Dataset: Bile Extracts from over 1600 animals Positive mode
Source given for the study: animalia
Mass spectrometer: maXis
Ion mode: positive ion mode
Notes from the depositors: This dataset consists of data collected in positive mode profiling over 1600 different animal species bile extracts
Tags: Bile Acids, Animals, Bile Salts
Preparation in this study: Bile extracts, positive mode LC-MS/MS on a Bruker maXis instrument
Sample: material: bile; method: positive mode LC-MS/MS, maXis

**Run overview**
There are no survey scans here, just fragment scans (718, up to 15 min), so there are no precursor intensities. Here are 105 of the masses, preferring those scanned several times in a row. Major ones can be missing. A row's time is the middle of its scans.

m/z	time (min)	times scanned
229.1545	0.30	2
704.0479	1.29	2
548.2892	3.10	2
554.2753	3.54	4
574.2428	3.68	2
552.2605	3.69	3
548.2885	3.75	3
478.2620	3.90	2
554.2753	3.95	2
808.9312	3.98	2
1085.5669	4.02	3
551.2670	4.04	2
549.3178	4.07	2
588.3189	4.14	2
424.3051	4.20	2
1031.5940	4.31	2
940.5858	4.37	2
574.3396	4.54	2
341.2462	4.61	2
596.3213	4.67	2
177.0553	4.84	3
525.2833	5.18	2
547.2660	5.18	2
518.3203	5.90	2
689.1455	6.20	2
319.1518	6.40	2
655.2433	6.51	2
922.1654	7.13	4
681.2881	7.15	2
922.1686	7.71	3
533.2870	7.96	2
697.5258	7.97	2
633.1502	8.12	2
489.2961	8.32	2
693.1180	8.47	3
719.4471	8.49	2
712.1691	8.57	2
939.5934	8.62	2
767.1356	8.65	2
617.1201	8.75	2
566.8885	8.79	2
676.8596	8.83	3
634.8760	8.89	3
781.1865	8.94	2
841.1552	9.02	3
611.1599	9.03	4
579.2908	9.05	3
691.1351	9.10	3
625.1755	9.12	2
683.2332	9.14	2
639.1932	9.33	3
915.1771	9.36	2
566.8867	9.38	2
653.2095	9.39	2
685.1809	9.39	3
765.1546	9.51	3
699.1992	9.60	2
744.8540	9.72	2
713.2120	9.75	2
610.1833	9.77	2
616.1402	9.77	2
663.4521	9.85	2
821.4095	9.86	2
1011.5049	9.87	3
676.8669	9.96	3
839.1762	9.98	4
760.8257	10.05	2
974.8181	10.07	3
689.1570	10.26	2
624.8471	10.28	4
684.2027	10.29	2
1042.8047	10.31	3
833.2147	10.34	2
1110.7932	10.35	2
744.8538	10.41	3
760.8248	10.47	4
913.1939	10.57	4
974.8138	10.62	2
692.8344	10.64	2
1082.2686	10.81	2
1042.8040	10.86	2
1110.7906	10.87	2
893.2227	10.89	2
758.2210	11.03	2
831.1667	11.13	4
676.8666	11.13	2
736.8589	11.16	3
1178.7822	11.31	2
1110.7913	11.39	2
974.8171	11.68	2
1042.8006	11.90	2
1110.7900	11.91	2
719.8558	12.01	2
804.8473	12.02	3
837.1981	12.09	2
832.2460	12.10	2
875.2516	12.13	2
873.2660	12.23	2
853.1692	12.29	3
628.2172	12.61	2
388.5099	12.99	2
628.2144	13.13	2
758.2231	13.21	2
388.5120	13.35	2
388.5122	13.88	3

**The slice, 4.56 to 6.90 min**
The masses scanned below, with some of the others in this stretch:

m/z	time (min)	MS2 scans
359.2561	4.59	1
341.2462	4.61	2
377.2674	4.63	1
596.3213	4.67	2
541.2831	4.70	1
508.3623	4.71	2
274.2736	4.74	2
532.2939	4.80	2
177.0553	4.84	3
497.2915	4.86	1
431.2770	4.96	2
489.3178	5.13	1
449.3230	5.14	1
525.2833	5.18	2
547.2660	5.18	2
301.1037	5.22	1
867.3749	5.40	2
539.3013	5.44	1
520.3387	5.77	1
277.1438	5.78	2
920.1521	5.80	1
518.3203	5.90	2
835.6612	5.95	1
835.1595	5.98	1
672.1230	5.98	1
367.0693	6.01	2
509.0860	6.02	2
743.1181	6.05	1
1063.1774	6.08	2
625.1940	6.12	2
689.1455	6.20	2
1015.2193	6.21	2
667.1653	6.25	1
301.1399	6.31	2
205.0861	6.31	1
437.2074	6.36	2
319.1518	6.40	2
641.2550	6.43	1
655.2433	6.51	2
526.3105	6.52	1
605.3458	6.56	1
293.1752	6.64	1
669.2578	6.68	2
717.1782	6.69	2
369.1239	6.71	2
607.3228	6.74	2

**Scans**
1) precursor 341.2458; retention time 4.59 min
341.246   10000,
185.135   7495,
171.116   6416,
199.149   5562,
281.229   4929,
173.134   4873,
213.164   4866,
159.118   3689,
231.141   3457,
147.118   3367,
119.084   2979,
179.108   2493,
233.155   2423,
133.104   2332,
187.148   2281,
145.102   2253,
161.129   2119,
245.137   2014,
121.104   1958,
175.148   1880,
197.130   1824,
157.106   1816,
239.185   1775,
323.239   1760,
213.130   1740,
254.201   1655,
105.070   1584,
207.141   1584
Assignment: Likely formula C23H36O4 ([M+H-2H2O]+, ion C23H33O2+).
Assigned peaks: 341.246 = precursor; 323.239 = C23H31O+ (loss of H2O); 281.229 = C21H29+ (loss of C2H4O2); 233.155 = C15H21O2+; 213.164 = C16H21+; 199.149 = C15H19+; 187.148 = C14H19+; 175.148 = C13H19+; 173.134 = C13H17+; 171.116 = C13H15+; 147.118 = C11H15+; 145.102 = C11H13+; 119.084 = C9H11+; 105.070 = C8H9+
Ranked candidates for C23H36O4 [M+H-2H2O]+: CC(CC(=O)O)C1CCC2C3C=CC4CC(O)CCC4(C)C3CC(O)C12C 0.08; CC(CC(=O)O)C1C=CC2C3C(O)CC4CC(O)CCC4(C)C3CCC12C (in silico) 0.03; something else 0.89

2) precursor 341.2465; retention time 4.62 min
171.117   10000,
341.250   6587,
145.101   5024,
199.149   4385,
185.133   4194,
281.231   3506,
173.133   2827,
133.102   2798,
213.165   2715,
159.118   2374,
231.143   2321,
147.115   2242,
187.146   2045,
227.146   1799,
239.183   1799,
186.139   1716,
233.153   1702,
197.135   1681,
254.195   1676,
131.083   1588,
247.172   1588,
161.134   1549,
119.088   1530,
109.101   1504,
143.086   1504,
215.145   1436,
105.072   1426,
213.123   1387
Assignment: Likely formula C23H36O4 ([M+H-2H2O]+, ion C23H33O2+).
Assigned peaks: 341.250 = precursor; 233.153 = C15H21O2+; 215.145 = C15H19O+; 213.165 = C16H21+; 199.149 = C15H19+; 187.146 = C14H19+; 185.133 = C14H17+; 173.133 = C13H17+; 171.117 = C13H15+; 159.118 = C12H15+; 147.115 = C11H15+; 145.101 = C11H13+; 143.086 = C11H11+; 133.102 = C10H13+; 109.101 = C8H13+
Ranked candidates for C23H36O4 [M+H-2H2O]+: CC(CC(=O)O)C1CCC2C3C=CC4CC(O)CCC4(C)C3CC(O)C12C 0.08; CC(CC(=O)O)C1C=CC2C3C(O)CC4CC(O)CCC4(C)C3CCC12C (in silico) 0.03; something else 0.89

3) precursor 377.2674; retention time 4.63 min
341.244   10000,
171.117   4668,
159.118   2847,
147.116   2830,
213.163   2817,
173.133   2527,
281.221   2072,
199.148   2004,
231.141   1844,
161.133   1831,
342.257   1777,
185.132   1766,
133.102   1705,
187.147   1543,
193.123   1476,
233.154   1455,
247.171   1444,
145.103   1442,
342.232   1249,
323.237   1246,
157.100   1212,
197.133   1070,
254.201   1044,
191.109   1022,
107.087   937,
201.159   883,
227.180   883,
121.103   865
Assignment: Comes out with scan 1, and together they fit one molecule, C23H36O4, as [M+H-2H2O]+ there and [M+H]+ here. From this scan alone: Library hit: C1(O)CC2C(C(O)CC3CC(O)CCC32C)C2CCC(C(C)CC(=O)O)C12C; C23H38O5; [M+H-H2O]+.
Assigned peaks: 341.244 = C23H33O2+ (loss of 2 H2O); 323.237 = C23H31O+ (loss of 3 H2O); 247.171 = C16H23O2+; 233.154 = C15H21O2+; 227.180 = C17H23+; 213.163 = C16H21+; 199.148 = C15H19+; 197.133 = C15H17+; 193.123 = C12H17O2+; 187.147 = C14H19+; 185.132 = C14H17+; 173.133 = C13H17+; 171.117 = C13H15+; 161.133 = C12H17+; 159.118 = C12H15+; 157.100 = C12H13+; 147.116 = C11H15+; 133.102 = C10H13+

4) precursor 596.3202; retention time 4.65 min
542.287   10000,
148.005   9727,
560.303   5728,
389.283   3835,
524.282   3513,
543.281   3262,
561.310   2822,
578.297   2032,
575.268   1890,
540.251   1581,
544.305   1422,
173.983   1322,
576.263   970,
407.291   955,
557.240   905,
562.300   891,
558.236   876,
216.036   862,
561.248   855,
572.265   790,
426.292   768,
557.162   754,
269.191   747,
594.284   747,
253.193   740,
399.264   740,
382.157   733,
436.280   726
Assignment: Tentatively CC(CCC(O)C(C)C(=O)NCCS(=O)(=O)O)C1CCC2C3C(O)CC4CC(O)CCC4(C)C3CC(O)C12C or a related isomer (C29H51NO8S, [M+Na]+). Class: Steroids and steroid derivatives.
Assigned peaks: 173.983 = C3H5NNaO4S+
Ranked candidates for C29H51NO8S [M+Na]+: CC(CCC(O)C(C)C(=O)NCCS(=O)(=O)O)C1CCC2C3C(O)CC4CC(O)CCC4(C)C3CC(O)C12C 0.20; something else 0.80

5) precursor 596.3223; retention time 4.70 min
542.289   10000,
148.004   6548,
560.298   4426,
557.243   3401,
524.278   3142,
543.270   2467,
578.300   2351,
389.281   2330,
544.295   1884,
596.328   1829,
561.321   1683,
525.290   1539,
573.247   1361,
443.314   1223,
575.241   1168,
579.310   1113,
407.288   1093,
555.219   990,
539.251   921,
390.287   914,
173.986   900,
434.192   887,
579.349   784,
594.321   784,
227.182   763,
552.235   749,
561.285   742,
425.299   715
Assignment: Tentatively CC(CCC(O)C(C)C(=O)NCCS(=O)(=O)O)C1CCC2C3C(O)CC4CC(O)CCC4(C)C3CC(O)C12C or a related isomer (C29H51NO8S, [M+Na]+).
Assigned peaks: 525.290 = C28H45O7S+; 425.299 = C26H42NaO3+; 390.287 = C20H40NO6+; 227.182 = C14H27S+; 173.986 = C5H4NO4S+; 148.004 = C2H7NNaO3S+
Ranked candidates for C29H51NO8S [M+Na]+: CC(CCC(O)C(C)C(=O)NCCS(=O)(=O)O)C1CCC2C3C(O)CC4CC(O)CCC4(C)C3CC(O)C12C 0.15; something else 0.85

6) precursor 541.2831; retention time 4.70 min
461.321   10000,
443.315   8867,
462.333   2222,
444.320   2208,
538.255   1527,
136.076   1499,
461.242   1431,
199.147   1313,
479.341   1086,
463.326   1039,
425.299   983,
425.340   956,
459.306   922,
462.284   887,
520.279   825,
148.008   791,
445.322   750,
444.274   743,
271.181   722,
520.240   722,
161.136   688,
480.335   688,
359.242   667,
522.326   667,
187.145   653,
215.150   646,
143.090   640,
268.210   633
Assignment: Tentative composition C26H46NaO8S+.
Assigned peaks: 461.321 = C26H46NaO5+ (loss of SO3); 459.306 = C26H44NaO5+ (loss of H2O3S); 443.315 = C26H44NaO4+ (loss of H2O4S); 199.147 = C15H19+; 161.136 = C9H21S+; 143.090 = C8H15S+
Ranked candidates for C26H46O8S [M+Na]+: CC(CCC(CCO)OS(=O)(=O)O)C1CCC2C3C(O)CC4CC(O)CCC4(C)C3CC(O)C12C 0.24; something else 0.76

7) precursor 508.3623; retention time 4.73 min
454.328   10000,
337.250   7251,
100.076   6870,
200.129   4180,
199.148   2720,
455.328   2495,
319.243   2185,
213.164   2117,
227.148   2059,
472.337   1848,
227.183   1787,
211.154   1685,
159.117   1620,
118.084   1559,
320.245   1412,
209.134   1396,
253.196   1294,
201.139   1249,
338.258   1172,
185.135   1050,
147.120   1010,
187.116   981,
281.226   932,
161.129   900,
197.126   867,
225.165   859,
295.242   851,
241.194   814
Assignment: Val-CA, CC(C)C(NC(=O)CCC(C)C1CCC2C3C(O)CC4CC(O)CCC4(C)C3CC(O)C12C)C(=O)O or a close isomer (C29H49NO6, [M+H]+). Class: Steroids and steroid derivatives.
Assigned peaks: 472.337 = C29H46NO4+ (loss of 2 H2O); 320.245 = C16H34NO5+; 253.196 = C19H25+; 241.194 = C18H25+; 225.165 = C17H21+; 213.164 = C16H21+; 209.134 = C16H17+; 200.129 = C10H18NO3+; 199.148 = C15H19+; 159.117 = C12H15+; 100.076 = C5H10NO+

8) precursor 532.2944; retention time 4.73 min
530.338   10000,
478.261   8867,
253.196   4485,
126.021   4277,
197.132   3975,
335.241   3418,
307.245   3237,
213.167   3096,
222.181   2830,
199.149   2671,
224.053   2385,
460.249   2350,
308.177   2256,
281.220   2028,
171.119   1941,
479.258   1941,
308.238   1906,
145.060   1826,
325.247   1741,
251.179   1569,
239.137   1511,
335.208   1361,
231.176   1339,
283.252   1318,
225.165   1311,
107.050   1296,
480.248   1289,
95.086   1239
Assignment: Tentative composition C26H46NO8S+.
Assigned peaks: 478.261 = C26H40NO5S+ (loss of 3 H2O); 460.249 = C26H38NO4S+; 335.208 = C16H31O7+; 308.238 = C19H34NS+; 251.179 = C19H23+; 224.053 = C14H10NS+; 213.167 = C13H25S+; 197.132 = C15H17+; 171.119 = C10H19S+; 126.021 = C2H8NO3S+; 107.050 = C7H7O+; 95.086 = C7H11+
Ranked candidates for C26H45NO8S [M+H]+: CC(CCC(=O)NCCS(=O)(=O)O)C1CCC2(O)C3C(O)CC4CC(O)CC(O)C4(C)C3CCC12C 0.05; CC(CCC(=O)NCCS(=O)(=O)O)C1CCC2C3C(O)CC4C(O)C(O)CCC4(C)C3CC(O)C12C 0.04; CC(CCC(=O)NCCS(=O)(=O)O)C1CCC2C3C(O)C(O)C4CC(O)CCC4(C)C3CC(O)C12C (in silico) 0.04; CC(CC(O)C(=O)NCCS(=O)(=O)O)C1CC(O)C2C3C(O)CC4CC(O)CCC4(C)C3CCC12C 0.04; something else 0.83

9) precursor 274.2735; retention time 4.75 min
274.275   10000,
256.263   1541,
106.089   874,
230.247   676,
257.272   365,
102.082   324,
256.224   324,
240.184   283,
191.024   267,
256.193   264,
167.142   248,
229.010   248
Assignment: Tentative composition C16H36NO2+.

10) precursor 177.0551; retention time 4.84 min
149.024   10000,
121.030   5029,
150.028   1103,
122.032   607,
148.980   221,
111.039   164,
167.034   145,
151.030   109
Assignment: [M+H-H2O]+ of C10H10O4; best candidate, uncertain: Monoethyl phthalate, CCOC(=O)c1ccccc1C(=O)O. A better scan would help confirm this.
Assigned peaks: 149.024 = C8H5O3+ (loss of C2H4)
Ranked candidates for C10H10O4 [M+H-H2O]+: Monoethyl phthalate, CCOC(=O)c1ccccc1C(=O)O 0.54; something else 0.46

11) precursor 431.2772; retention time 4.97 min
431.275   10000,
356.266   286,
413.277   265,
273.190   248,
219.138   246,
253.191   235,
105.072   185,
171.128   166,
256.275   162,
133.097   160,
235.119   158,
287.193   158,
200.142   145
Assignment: Composition C24H40NaO5+; not identified further. A better scan would help confirm this.

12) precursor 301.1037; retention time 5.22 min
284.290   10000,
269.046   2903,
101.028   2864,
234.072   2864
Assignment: Tentative composition C17H17O5+. May be an in-source fragment. Much of the strong signal is not assigned to this ion.

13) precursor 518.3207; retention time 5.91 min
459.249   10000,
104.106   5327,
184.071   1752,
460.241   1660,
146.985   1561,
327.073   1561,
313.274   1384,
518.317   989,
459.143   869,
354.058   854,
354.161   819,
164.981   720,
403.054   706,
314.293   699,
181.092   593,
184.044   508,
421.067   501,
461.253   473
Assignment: Tentatively the lipid LPC 16:0 (C24H50NO7P, [M+Na]+).
Assigned peaks: 518.317 = precursor; 460.241 = C20H40NNaO7P+ (loss of C4H10); 459.249 = C21H41NaO7P+ (loss of C3H9N); 313.274 = C19H37O3+; 146.985 = C4H4O4P+; 104.106 = C5H14NO+

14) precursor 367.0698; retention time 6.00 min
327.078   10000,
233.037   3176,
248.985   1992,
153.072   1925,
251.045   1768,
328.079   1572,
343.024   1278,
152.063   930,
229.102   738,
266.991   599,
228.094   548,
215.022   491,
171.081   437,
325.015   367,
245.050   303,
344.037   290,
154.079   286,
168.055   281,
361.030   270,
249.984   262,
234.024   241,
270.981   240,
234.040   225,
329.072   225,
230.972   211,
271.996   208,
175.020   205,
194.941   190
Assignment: Reads as metal adduct ion.

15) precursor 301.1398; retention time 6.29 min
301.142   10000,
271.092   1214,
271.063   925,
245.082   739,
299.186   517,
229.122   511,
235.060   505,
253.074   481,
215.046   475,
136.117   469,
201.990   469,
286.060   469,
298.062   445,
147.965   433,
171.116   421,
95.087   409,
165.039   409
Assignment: Tentative composition C16H22NaO4+. A better scan would help confirm this.

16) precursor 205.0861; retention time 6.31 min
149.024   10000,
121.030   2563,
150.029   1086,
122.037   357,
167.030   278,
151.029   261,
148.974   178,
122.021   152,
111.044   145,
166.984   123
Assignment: Composition C12H13O3+; not identified further.
Assigned peaks: 149.024 = C8H5O3+ (loss of C4H8); 121.030 = C7H5O2+ (loss of C5H8O)

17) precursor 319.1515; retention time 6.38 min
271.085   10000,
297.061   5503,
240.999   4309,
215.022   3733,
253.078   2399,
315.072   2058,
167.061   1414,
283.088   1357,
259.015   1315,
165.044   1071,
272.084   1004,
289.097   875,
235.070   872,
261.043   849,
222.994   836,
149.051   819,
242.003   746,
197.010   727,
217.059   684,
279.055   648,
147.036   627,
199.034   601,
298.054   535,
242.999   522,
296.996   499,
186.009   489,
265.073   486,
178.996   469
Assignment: Tentative composition C16H24NaO5+. This ion alone may not settle the call. Much of the strong signal is not assigned to this ion.

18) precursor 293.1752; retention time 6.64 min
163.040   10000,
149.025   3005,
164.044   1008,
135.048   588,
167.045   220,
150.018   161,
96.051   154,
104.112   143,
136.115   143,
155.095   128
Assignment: Likely formula C17H24O4 ([M+H]+, ion C17H25O4+). Class: Benzene and substituted derivatives.
Assigned peaks: 163.040 = C9H7O3+; 149.025 = C8H5O3+

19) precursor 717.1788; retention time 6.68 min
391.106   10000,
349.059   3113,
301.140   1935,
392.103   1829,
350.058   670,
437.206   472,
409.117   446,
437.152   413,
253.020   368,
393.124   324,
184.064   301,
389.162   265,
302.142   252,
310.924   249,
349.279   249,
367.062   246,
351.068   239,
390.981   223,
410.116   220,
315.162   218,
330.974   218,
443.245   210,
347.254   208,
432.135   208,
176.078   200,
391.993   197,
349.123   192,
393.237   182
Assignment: Formula candidates: C29H37N2O17S+ 0.19.

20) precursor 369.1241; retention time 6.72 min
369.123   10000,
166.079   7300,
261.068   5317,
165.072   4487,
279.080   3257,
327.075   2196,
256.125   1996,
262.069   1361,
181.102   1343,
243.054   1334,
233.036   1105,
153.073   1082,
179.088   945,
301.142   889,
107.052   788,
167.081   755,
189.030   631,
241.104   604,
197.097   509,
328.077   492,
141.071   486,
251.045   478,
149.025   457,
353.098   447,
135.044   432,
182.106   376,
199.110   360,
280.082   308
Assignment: Composition C21H22O4P+; not identified further.

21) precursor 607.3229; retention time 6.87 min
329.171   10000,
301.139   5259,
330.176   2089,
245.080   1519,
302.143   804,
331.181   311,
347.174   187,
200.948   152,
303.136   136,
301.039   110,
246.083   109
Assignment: Tentative composition C34H48NaO8+. This ion alone may not settle the call.
Assigned peaks: 329.171 = C18H26NaO4+; 301.139 = C16H22NaO4+

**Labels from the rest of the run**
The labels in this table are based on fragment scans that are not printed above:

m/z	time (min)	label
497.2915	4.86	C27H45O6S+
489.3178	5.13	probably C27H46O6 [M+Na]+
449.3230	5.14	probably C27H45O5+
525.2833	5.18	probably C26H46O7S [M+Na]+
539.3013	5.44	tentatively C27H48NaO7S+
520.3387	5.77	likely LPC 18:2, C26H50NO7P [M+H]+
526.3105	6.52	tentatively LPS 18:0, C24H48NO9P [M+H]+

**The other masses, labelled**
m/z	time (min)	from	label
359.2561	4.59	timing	probably [M+H-2H2O]+ of the molecule that gives 377.2674 (C23H38O5)
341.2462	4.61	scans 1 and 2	probably C23H36O4 [M+H-2H2O]+
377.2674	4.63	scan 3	putatively CC(CC(=O)O)C1CCC2C3C(O)CC4CC(O)CCC4(C)C3CC(O)C12C, C23H38O5 [M+H-H2O]+
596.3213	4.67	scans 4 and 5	tentatively CC(CCC(O)C(C)C(=O)NCCS(=O)(=O)O)C1CCC2C3C(O)CC4CC(O)CCC4(C)C3CC(O)C12C or an isomer, C29H51NO8S [M+Na]+
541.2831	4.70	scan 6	tentatively C26H46NaO8S+
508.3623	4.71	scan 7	Val-CA or an isomer, C29H49NO6 [M+H]+
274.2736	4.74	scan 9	tentatively C16H36NO2+
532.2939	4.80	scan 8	tentatively C26H46NO8S+
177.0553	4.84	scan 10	tentatively Monoethyl phthalate, C10H10O4 [M+H-H2O]+, usually a lab contaminant
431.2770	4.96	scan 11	probably C24H40NaO5+
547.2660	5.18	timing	probably [M+2Na-H]+ of the molecule that gives 525.2833 (C26H46O7S)
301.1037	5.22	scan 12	tentatively C17H17O5+ (the spectrum may be mixed)
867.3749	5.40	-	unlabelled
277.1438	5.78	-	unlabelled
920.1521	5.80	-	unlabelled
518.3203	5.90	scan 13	tentatively LPC 16:0, C24H50NO7P [M+Na]+
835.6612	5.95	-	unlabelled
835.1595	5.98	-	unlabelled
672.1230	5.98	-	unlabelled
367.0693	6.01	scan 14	probably a metal adduct ion
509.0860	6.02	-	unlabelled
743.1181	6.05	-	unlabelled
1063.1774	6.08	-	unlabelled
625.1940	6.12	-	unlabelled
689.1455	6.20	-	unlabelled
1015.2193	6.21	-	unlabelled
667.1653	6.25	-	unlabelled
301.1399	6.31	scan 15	tentatively C16H22NaO4+
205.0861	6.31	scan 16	C12H13O3+
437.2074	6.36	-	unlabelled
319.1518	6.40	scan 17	tentatively C16H24NaO5+ (the spectrum may be mixed)
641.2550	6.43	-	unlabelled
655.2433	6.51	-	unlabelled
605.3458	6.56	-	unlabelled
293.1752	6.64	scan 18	probably C17H24O4 [M+H]+
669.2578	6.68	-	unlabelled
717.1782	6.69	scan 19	unlabelled
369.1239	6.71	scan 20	probably C21H22O4P+
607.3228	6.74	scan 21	tentatively C34H48NaO8+

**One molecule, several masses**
- At 4.63 min, 2 masses probably come from one molecule, putatively CC(CC(=O)O)C1CCC2C3C(O)CC4CC(O)CCC4(C)C3CC(O)C12C (C23H38O5): 377.2674 [M+H-H2O]+ and 359.2561 [M+H-2H2O]+.
- At 5.18 min, 2 masses probably come from one molecule, C26H46O7S: 525.2833 [M+Na]+ and 547.2660 [M+2Na-H]+.